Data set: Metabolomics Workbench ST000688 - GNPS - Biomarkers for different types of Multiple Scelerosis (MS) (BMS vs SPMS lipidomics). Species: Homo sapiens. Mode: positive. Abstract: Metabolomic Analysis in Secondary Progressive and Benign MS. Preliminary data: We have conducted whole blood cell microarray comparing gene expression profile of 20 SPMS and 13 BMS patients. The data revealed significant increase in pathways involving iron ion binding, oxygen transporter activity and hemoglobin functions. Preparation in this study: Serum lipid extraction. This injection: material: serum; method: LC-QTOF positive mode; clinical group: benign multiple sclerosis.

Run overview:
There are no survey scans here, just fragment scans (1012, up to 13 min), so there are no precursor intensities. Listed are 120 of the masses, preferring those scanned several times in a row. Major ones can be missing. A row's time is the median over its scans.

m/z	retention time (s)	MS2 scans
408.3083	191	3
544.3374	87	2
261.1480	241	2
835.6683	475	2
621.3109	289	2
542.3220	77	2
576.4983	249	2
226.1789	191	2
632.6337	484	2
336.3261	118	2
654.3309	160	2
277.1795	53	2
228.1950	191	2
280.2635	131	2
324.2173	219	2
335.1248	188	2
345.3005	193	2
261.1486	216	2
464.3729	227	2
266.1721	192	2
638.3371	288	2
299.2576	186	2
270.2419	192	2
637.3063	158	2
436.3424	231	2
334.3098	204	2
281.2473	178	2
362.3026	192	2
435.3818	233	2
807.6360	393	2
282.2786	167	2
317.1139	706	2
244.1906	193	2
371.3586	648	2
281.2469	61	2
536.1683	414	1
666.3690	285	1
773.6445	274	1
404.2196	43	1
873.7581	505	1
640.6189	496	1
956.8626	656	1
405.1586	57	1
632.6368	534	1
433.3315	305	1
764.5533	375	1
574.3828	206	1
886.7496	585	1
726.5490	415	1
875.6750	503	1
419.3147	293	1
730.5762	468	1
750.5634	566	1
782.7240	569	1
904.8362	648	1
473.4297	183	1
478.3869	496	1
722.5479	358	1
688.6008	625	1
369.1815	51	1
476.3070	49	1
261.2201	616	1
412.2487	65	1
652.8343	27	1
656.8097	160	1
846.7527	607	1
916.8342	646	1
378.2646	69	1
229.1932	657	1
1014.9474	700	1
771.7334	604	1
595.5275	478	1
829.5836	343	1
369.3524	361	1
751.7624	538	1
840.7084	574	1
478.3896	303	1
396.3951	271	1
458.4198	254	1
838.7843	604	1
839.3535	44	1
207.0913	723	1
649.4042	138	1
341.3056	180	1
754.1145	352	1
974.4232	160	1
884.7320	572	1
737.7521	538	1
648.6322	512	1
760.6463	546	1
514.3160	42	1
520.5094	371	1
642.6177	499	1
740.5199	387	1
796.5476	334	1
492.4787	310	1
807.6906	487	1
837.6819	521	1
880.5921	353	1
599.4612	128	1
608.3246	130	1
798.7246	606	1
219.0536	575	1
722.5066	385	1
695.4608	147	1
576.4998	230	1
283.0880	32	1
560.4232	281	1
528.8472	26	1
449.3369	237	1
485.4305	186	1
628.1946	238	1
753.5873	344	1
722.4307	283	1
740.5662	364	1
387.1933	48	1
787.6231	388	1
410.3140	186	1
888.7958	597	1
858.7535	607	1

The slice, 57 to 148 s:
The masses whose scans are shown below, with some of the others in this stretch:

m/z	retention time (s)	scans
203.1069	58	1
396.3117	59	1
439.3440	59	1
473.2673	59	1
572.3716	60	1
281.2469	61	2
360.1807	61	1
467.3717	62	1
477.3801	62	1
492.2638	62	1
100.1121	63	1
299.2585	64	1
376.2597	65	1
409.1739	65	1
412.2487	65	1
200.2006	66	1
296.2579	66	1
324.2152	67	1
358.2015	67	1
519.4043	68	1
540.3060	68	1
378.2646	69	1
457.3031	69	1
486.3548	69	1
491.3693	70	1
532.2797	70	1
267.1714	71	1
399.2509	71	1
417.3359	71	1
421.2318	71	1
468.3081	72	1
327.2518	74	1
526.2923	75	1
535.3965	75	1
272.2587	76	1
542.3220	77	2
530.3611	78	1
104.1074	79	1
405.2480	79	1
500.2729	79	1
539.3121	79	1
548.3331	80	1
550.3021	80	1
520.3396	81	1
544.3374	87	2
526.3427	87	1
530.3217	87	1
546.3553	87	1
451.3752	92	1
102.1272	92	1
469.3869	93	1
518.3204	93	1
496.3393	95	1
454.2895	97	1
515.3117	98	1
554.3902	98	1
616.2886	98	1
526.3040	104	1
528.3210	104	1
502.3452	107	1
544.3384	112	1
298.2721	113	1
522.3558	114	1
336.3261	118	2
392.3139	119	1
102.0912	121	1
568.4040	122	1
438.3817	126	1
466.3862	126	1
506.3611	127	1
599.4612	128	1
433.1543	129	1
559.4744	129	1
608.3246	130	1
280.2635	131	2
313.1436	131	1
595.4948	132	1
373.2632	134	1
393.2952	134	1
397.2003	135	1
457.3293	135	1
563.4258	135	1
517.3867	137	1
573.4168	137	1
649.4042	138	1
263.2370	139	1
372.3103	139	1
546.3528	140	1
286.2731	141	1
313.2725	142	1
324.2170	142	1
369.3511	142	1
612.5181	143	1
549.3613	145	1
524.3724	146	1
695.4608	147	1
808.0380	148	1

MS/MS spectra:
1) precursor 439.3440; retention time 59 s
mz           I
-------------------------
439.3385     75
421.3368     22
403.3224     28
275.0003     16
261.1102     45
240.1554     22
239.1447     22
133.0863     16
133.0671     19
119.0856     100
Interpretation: Neutral losses: 2 H2O to 403.3224. Low-mass fragments fit 133.0863 C6H13O3+, 119.0856 C9H11+. No formula scored well. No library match.

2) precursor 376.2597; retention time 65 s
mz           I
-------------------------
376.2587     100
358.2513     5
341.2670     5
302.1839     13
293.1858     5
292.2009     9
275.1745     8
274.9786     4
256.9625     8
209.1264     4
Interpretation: [M+H]+ of C21H33N3O3; best candidate, uncertain: CC(C)(C)C(=O)Nc1cc(NC(=O)C(C)(C)C)cc(NC(=O)C(C)(C)C)c1. Likely class: Benzene and substituted derivatives.
Peak formulas, by exact mass:
- 275.1745: C16H23N2O2+
- 292.2009: C16H26N3O2+ (C5H8O lost)
- 293.1858: C16H25N2O3+ (C5H9N lost)
- 302.1839: C17H24N3O2+ (C4H10O lost)
- 376.2587: C21H34N3O3+ (precursor)
Candidates for C21H33N3O3 [M+H]+, with the chance of each:
- CC(C)(C)C(=O)Nc1cc(NC(=O)C(C)(C)C)cc(NC(=O)C(C)(C)C)c1 (0.67)
- other (0.33)

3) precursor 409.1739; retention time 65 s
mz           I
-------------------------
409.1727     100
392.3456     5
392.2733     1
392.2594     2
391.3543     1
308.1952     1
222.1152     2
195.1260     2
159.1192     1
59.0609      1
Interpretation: Low-mass fragments fit 59.0609 C2H7N2+. No formula scored well. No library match.

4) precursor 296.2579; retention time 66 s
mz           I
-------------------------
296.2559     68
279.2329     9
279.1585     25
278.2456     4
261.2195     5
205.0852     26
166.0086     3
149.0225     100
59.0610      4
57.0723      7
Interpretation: Tentative composition C18H34NO2+. The call may need more than this one scan. Much of the strong signal is not assigned to this ion.

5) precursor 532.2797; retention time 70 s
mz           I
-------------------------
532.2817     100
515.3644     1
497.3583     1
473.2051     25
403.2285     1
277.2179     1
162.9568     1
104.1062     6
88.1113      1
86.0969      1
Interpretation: Neutral losses: C3H9N to 473.2051. Low-mass fragments fit 104.1062 C5H14NO+. No formula scored well. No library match.

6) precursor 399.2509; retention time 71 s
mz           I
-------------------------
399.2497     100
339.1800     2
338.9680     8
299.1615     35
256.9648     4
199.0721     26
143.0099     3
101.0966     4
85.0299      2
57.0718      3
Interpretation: [M+H]+ of C18H39O7P, probably Tri(butoxyethyl)phosphate, CCCCOCCOP(=O)(OCCOCCCC)OCCOCCCC. Likely class: Organic phosphoric acids and derivatives.
Peak formulas, by exact mass:
- 101.0966: C6H13O+
- 143.0099: C2H8O5P+
- 199.0721: C6H16O5P+
- 299.1615: C12H28O6P+
- 399.2497: C18H40O7P+ (precursor)
Candidates for C18H39O7P [M+H]+, with the chance of each:
- Tri(butoxyethyl)phosphate, CCCCOCCOP(=O)(OCCOCCCC)OCCOCCCC (0.87)
- other (0.13)

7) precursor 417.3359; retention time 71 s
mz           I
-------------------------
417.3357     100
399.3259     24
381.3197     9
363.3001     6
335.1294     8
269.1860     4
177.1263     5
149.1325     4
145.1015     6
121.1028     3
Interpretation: The ion is C27H45O3+.

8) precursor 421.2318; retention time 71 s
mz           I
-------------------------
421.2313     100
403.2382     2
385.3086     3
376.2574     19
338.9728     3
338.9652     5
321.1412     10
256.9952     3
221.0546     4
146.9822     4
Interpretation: Comes out with scan 6, and together they fit one molecule, C18H39O7P, as [M+H]+ there and [M+Na]+ here. That would make the ion C18H39NaO7P+.

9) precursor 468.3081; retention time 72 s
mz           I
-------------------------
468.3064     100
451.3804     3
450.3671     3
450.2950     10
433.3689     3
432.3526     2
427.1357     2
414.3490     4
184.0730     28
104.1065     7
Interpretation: Level 3: LPC 14:0 | C22H46NO7P | [M+H]+.
Peak formulas, by exact mass:
- 104.1065: C5H14NO+
- 184.0730: C5H15NO4P+
- 450.2950: C22H45NO6P+ (H2O lost)
- 468.3064: C22H47NO7P+ (precursor)

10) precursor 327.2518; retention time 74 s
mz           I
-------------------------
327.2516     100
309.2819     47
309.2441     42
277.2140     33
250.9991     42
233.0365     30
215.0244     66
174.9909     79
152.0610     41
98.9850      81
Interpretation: Tentative composition C19H35O4+. The call may need more than this one scan.

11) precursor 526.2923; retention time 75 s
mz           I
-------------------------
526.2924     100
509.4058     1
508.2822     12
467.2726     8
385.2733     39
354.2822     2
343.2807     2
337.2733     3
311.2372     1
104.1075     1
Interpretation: Fragments are those of a lysophosphatidylethanolamine. Mass fits LPE 22:6, C27H44NO7P, as [M+H]+.
Peak formulas, by exact mass:
- 337.2733: C21H37O3+
- 385.2733: C25H37O3+
- 508.2822: C27H43NO6P+ (H2O lost)
- 526.2924: C27H45NO7P+ (precursor)

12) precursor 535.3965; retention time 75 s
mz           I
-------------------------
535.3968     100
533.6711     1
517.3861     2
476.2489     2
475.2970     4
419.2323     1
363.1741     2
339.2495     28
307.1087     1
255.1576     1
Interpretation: Tentative composition C30H56NaO6+. Another ion of the same compound would help confirm this.
Peak formulas, by exact mass:
- 339.2495: C18H36NaO4+
- 517.3861: C30H54NaO5+ (H2O lost)
- 535.3968: C30H56NaO6+ (precursor)

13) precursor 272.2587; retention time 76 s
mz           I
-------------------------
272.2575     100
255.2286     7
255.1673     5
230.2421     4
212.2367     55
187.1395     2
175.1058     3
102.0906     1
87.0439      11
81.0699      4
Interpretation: Tentative composition C16H34NO2+. The call may need more than this one scan.
Peak formulas, by exact mass:
- 81.0699: C6H9+
- 87.0439: C4H7O2+
- 212.2367: C14H30N+ (C2H4O2 lost)
- 272.2575: C16H34NO2+ (precursor)

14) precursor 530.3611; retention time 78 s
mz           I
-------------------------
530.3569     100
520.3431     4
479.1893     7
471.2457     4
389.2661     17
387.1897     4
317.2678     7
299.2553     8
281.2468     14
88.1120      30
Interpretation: Low-mass fragments fit 88.1120 C5H14N+. No formula scored well. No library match.

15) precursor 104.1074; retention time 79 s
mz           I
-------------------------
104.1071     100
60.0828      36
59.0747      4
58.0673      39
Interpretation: The ion is C5H14NO+. This scan alone may not settle the call.

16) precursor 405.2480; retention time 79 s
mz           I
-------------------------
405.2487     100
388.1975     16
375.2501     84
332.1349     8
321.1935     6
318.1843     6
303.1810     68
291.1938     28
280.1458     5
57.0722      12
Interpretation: C21H33N4O4+; most likely C21H32N4O4 as [M+H]+. No structure assigned.

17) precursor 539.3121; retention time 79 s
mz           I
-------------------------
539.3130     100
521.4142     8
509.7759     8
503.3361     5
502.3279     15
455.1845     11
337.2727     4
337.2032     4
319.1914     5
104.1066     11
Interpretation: Neutral losses: HCl to 503.3361. Low-mass fragments fit 104.1066 C5H14NO+. No formula scored well. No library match.

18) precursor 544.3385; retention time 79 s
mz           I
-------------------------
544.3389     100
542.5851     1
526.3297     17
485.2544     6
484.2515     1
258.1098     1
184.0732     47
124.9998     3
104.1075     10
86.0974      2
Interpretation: [M+H]+ of LPC 20:4, C28H50NO7P (rule-based lipid annotation).
Peak formulas, by exact mass:
- 86.0974: C5H12N+
- 104.1075: C5H14NO+
- 124.9998: C2H6O4P+
- 184.0732: C5H15NO4P+
- 526.3297: C28H49NO6P+ (H2O lost)
- 544.3389: C28H51NO7P+ (precursor)

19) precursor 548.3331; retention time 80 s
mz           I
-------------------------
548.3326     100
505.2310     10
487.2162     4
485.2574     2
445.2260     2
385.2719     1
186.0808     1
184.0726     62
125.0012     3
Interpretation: Tentative composition C27H51NO8P+.
Peak formulas, by exact mass:
- 184.0726: C5H15NO4P+
- 548.3326: C27H51NO8P+ (precursor)

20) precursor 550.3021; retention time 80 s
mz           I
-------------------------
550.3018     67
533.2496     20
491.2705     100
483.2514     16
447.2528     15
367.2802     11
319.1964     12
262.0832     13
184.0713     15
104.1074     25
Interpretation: Low-mass fragments fit 104.1074 C5H14NO+. No formula scored well. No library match.

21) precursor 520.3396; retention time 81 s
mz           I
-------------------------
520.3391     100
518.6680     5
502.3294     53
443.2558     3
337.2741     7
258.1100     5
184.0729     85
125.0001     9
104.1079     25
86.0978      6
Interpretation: LPC 18:2, C26H50NO7P, [M+H]+; lysophosphatidylcholine by its class-specific fragments.
Peak formulas, by exact mass:
- 104.1079: C5H14NO+
- 125.0001: C2H6O4P+
- 184.0729: C5H15NO4P+
- 258.1100: C8H21NO6P+
- 337.2741: C21H37O3+
- 502.3294: C26H49NO6P+ (H2O lost)
- 520.3391: C26H51NO7P+ (precursor)

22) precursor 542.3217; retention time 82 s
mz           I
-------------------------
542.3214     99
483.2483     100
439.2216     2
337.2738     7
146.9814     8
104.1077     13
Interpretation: Appears at about the same time as scan 21, and the two masses fit one molecule, C26H50NO7P, as [M+H]+ there and [M+Na]+ here. So this ion is probably C26H50NNaO7P+.
Peak formulas, by exact mass:
- 104.1077: C5H14NO+
- 146.9814: C2H5NaO4P+
- 337.2738: C21H37O3+
- 483.2483: C23H41NaO7P+ (C3H9N lost)
- 542.3214: C26H50NNaO7P+ (precursor)

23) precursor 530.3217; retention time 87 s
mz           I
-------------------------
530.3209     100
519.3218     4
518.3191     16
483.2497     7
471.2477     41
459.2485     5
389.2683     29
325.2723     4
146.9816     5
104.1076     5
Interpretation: Tentative composition C25H50NNaO7P+. Likely class: Glycerophospholipids.
Peak formulas, by exact mass:
- 104.1076: C5H14NO+
- 146.9816: C2H5NaO4P+
- 459.2485: C21H41NaO7P+ (C4H9N lost)
- 471.2477: C22H41NaO7P+ (C3H9N lost)
- 530.3209: C25H50NNaO7P+ (precursor)

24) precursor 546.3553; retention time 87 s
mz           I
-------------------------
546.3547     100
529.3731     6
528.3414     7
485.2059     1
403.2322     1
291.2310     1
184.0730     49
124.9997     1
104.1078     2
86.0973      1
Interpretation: Lipid: LPC 20:3 (C28H52NO7P, [M+H]+). Double-bond position and branching are not determined.
Peak formulas, by exact mass:
- 104.1078: C5H14NO+
- 184.0730: C5H15NO4P+
- 528.3414: C28H51NO6P+ (H2O lost)
- 546.3547: C28H53NO7P+ (precursor)

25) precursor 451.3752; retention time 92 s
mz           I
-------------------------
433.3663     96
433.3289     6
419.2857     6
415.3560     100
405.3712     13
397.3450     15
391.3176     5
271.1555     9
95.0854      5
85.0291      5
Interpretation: Tentative composition C28H51O4+. Another ion of the same compound would help confirm this.
Peak formulas, by exact mass:
- 85.0291: C4H5O2+
- 95.0854: C7H11+
- 391.3176: C25H43O3+ (C3H8O lost)
- 397.3450: C28H45O+ (3 H2O lost)
- 405.3712: C27H49O2+ (CH2O2 lost)
- 415.3560: C28H47O2+ (2 H2O lost)
- 433.3663: C28H49O3+ (H2O lost)

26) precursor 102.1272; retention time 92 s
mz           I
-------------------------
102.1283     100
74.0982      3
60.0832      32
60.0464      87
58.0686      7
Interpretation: Tentative composition C6H16N+.

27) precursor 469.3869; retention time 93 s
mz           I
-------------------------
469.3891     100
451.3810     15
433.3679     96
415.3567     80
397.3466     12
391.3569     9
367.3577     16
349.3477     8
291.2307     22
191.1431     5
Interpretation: C28H53O5+; most likely C28H52O5 as [M+H]+. No structure assigned.
Peak formulas, by exact mass:
- 191.1431: C13H19O+
- 349.3477: C24H45O+
- 367.3577: C24H47O2+
- 391.3569: C26H47O2+ (C2H6O3 lost)
- 397.3466: C28H45O+
- 415.3567: C28H47O2+ (3 H2O lost)
- 433.3679: C28H49O3+ (2 H2O lost)
- 469.3891: C28H53O5+ (precursor)

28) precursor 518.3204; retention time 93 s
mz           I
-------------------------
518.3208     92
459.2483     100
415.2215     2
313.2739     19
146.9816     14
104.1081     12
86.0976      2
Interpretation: Lipid LPC 16:0 (C24H50NO7P, [M+Na]+), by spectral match. Branching and the place of the chain on the backbone are not determined. Belongs to lysophosphatidylcholine.
Peak formulas, by exact mass:
- 146.9816: C2H5NaO4P+
- 313.2739: C19H37O3+
- 415.2215: C19H37NaO6P+
- 459.2483: C21H41NaO7P+ (C3H9N lost)
- 518.3208: C24H50NNaO7P+ (precursor)

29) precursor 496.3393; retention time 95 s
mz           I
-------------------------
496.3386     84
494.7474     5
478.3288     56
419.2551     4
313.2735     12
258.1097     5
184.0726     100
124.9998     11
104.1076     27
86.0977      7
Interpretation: Comes out with scan 28, and the two masses fit one molecule, C24H50NO7P, as [M+Na]+ there and [M+H]+ here. Lipid: LPC 16:0 (C24H50NO7P, [M+H]+).
Peak formulas, by exact mass:
- 104.1076: C5H14NO+
- 124.9998: C2H6O4P+
- 184.0726: C5H15NO4P+
- 258.1097: C8H21NO6P+
- 313.2735: C19H37O3+
- 419.2551: C21H40O6P+
- 478.3288: C24H49NO6P+ (H2O lost)
- 496.3386: C24H51NO7P+ (precursor)

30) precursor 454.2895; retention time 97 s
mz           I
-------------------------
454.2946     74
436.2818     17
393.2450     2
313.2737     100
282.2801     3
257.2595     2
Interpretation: Tentatively the lipid LPE 16:0 (C21H44NO7P, [M+H]+).
Peak formulas, by exact mass:
- 313.2737: C19H37O3+
- 436.2818: C21H43NO6P+ (H2O lost)
- 454.2946: C21H45NO7P+ (precursor)

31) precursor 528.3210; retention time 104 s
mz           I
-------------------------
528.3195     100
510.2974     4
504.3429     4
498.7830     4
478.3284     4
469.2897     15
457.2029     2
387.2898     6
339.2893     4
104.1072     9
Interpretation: Low-mass fragments fit 104.1072 C5H14NO+. No formula scored well. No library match.

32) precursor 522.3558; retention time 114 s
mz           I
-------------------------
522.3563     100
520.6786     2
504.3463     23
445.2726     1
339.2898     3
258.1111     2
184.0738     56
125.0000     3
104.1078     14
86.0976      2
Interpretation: Fragments are those of a lysophosphatidylcholine. Mass fits LPC 18:1, C26H52NO7P, as [M+H]+.
Peak formulas, by exact mass:
- 104.1078: C5H14NO+
- 125.0000: C2H6O4P+
- 184.0738: C5H15NO4P+
- 339.2898: C21H39O3+
- 504.3463: C26H51NO6P+ (H2O lost)
- 522.3563: C26H53NO7P+ (precursor)

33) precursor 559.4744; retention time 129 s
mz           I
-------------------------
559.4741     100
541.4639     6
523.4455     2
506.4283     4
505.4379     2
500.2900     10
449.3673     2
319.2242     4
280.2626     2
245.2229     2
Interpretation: Tentative composition C36H63O4+. This scan alone may not settle the call.

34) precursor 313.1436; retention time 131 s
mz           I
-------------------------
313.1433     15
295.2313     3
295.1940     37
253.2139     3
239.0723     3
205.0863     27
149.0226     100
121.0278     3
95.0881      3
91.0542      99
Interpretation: Benzyl butyl phthalate, CCCCOC(=O)c1ccccc1C(=O)OCc1ccccc1 or a close isomer (C19H20O4, [M+H]+). Likely class: Benzene and substituted derivatives.
Peak formulas, by exact mass:
- 91.0542: C7H7+
- 149.0226: C8H5O3+
- 205.0863: C12H13O3+
- 313.1433: C19H21O4+ (precursor)

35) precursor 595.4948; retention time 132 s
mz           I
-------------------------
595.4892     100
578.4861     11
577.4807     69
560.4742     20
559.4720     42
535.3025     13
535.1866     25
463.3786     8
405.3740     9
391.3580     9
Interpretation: C36H67O6+; most likely C36H66O6 as [M+H]+. No structure assigned.
Peak formulas, by exact mass:
- 391.3580: C26H47O2+
- 405.3740: C27H49O2+
- 463.3786: C29H51O4+
- 559.4720: C36H63O4+ (2 H2O lost)
- 577.4807: C36H65O5+ (H2O lost)
- 595.4892: C36H67O6+ (precursor)

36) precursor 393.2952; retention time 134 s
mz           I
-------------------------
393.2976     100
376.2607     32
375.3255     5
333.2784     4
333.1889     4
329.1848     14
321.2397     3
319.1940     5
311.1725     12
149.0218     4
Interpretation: Tentative composition C22H42NaO4+. Another ion of the same compound would help confirm this.

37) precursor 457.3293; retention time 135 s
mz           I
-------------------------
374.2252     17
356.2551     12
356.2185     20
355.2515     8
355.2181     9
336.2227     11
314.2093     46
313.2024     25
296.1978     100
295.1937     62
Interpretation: Tentative composition C27H46NaO4+. Another ion of the same compound would help confirm this.

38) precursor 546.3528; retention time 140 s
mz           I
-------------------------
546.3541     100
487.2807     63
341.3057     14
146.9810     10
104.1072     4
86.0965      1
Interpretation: Lipid LPC 18:0 (C26H54NO7P, [M+Na]+), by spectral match. Class: lysophosphatidylcholine.
Peak formulas, by exact mass:
- 104.1072: C5H14NO+
- 146.9810: C2H5NaO4P+
- 341.3057: C21H41O3+
- 487.2807: C23H45NaO7P+ (C3H9N lost)
- 546.3541: C26H54NNaO7P+ (precursor)

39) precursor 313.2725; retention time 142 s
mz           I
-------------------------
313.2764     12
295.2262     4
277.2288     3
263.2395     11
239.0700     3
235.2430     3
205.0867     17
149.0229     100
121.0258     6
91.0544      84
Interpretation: Tentative composition C19H37O3+. May be an in-source fragment.

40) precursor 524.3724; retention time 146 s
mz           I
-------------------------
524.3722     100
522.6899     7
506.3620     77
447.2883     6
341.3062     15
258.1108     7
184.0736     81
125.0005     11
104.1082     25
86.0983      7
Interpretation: [M+H]+ of LPC 18:0, C26H54NO7P (rule-based lipid annotation).
Peak formulas, by exact mass:
- 125.0005: C2H6O4P+
- 184.0736: C5H15NO4P+
- 341.3062: C21H41O3+
- 447.2883: C23H44O6P+
- 506.3620: C26H53NO6P+ (H2O lost)
- 524.3722: C26H55NO7P+ (precursor)

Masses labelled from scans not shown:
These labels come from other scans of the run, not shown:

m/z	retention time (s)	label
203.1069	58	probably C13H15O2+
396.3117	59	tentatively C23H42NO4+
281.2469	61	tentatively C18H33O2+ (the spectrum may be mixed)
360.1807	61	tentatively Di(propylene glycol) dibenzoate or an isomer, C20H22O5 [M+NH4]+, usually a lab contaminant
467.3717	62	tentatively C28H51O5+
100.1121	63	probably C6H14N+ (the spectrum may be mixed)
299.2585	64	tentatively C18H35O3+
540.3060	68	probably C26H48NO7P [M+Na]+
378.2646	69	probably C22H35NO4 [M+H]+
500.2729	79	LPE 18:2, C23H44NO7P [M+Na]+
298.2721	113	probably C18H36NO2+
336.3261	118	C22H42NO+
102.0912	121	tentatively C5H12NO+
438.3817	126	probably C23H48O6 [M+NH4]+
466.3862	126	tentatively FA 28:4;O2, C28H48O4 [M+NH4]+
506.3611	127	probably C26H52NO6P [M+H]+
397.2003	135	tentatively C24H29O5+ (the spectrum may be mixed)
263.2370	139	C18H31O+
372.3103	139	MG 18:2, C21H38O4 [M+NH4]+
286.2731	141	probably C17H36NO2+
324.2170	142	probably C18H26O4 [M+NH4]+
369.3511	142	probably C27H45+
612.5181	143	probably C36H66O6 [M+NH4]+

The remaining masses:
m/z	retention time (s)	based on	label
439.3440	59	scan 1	unassigned
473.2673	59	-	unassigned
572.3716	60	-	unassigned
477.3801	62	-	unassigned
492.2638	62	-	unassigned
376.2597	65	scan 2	tentatively CC(C)(C)C(=O)Nc1cc(NC(=O)C(C)(C)C)cc(NC(=O)C(C)(C)C)c1, C21H33N3O3 [M+H]+, usually a lab contaminant
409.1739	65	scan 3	unassigned
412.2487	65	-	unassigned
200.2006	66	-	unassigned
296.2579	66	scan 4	tentatively C18H34NO2+ (the spectrum may be mixed)
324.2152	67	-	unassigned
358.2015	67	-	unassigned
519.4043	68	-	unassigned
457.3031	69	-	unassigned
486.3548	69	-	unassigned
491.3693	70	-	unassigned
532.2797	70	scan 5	unassigned
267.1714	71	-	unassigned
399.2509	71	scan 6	likely Tri(butoxyethyl)phosphate, C18H39O7P [M+H]+, usually a lab contaminant
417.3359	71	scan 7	probably C27H45O3+
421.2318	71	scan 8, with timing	probably [M+Na]+ of the molecule that gives 399.2509 (likely Tri(butoxyethyl)phosphate), usually a lab contaminant
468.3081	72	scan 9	LPC 14:0, C22H46NO7P [M+H]+
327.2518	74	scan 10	tentatively C19H35O4+
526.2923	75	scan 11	LPE 22:6, C27H44NO7P [M+H]+
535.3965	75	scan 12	tentatively C30H56NaO6+
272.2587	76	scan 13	tentatively C16H34NO2+
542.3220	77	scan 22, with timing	probably [M+Na]+ of the molecule that gives 520.3396 (LPC 18:2)
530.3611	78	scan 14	unassigned
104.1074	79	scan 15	probably C5H14NO+
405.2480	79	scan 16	probably C21H32N4O4 [M+H]+
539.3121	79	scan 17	unassigned
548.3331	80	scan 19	tentatively C27H51NO8P+
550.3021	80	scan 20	unassigned
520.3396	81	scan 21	LPC 18:2, C26H50NO7P [M+H]+
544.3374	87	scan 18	LPC 20:4, C28H50NO7P [M+H]+
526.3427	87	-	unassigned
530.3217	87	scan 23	tentatively C25H50NNaO7P+
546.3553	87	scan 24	LPC 20:3, C28H52NO7P [M+H]+
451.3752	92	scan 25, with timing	probably [M+H-H2O]+ of the molecule that gives 469.3869 (C28H52O5)
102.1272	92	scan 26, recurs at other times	tentatively C6H16N+ (perhaps background, or a peak's tail)
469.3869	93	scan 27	probably C28H52O5 [M+H]+
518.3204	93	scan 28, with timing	probably [M+Na]+ of the molecule that gives 496.3393 (LPC 16:0)
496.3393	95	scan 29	LPC 16:0, C24H50NO7P [M+H]+
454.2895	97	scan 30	tentatively LPE 16:0, C21H44NO7P [M+H]+
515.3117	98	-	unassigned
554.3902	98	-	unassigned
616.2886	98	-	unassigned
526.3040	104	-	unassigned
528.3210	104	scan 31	unassigned
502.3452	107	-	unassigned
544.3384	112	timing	probably [M+Na]+ of the molecule that gives 522.3558 (LPC 18:1)
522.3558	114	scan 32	LPC 18:1, C26H52NO7P [M+H]+
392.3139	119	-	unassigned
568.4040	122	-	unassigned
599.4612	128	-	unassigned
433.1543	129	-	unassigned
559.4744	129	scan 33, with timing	probably [M+H-2H2O]+ of the molecule that gives 595.4948 (C36H66O6)
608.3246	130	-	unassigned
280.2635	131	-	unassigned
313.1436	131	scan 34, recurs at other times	Benzyl butyl phthalate or an isomer, C19H20O4 [M+H]+, usually a lab contaminant (perhaps background, or a peak's tail)
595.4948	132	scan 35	probably C36H66O6 [M+H]+
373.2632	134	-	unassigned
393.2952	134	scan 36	tentatively C22H42NaO4+
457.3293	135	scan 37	tentatively C27H46NaO4+
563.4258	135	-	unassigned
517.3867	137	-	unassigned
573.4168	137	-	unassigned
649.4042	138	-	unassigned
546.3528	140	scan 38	putatively LPC 18:0, C26H54NO7P [M+Na]+
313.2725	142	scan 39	tentatively C19H37O3+
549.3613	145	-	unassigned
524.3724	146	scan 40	LPC 18:0, C26H54NO7P [M+H]+
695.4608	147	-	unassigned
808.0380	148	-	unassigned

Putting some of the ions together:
- At 71 s, 2 masses probably come from one molecule, likely Tri(butoxyethyl)phosphate (C18H39O7P), usually a lab contaminant: 399.2509 [M+H]+ and 421.2318 [M+Na]+.
- At 81 s, 2 masses probably come from one molecule, LPC 18:2 (C26H50NO7P): 520.3396 [M+H]+ and 542.3220 [M+Na]+.
- At 93 s, 2 masses probably come from one molecule, C28H52O5: 469.3869 [M+H]+ and 451.3752 [M+H-H2O]+.
- At 95 s, 2 masses probably come from one molecule, LPC 16:0 (C24H50NO7P): 496.3393 [M+H]+ and 518.3204 [M+Na]+.
- At 114 s, 2 masses probably come from one molecule, LPC 18:1 (C26H52NO7P): 522.3558 [M+H]+ and 544.3384 [M+Na]+.
- At 132 s, 2 masses probably come from one molecule, C36H66O6: 595.4948 [M+H]+ and 559.4744 [M+H-2H2O]+.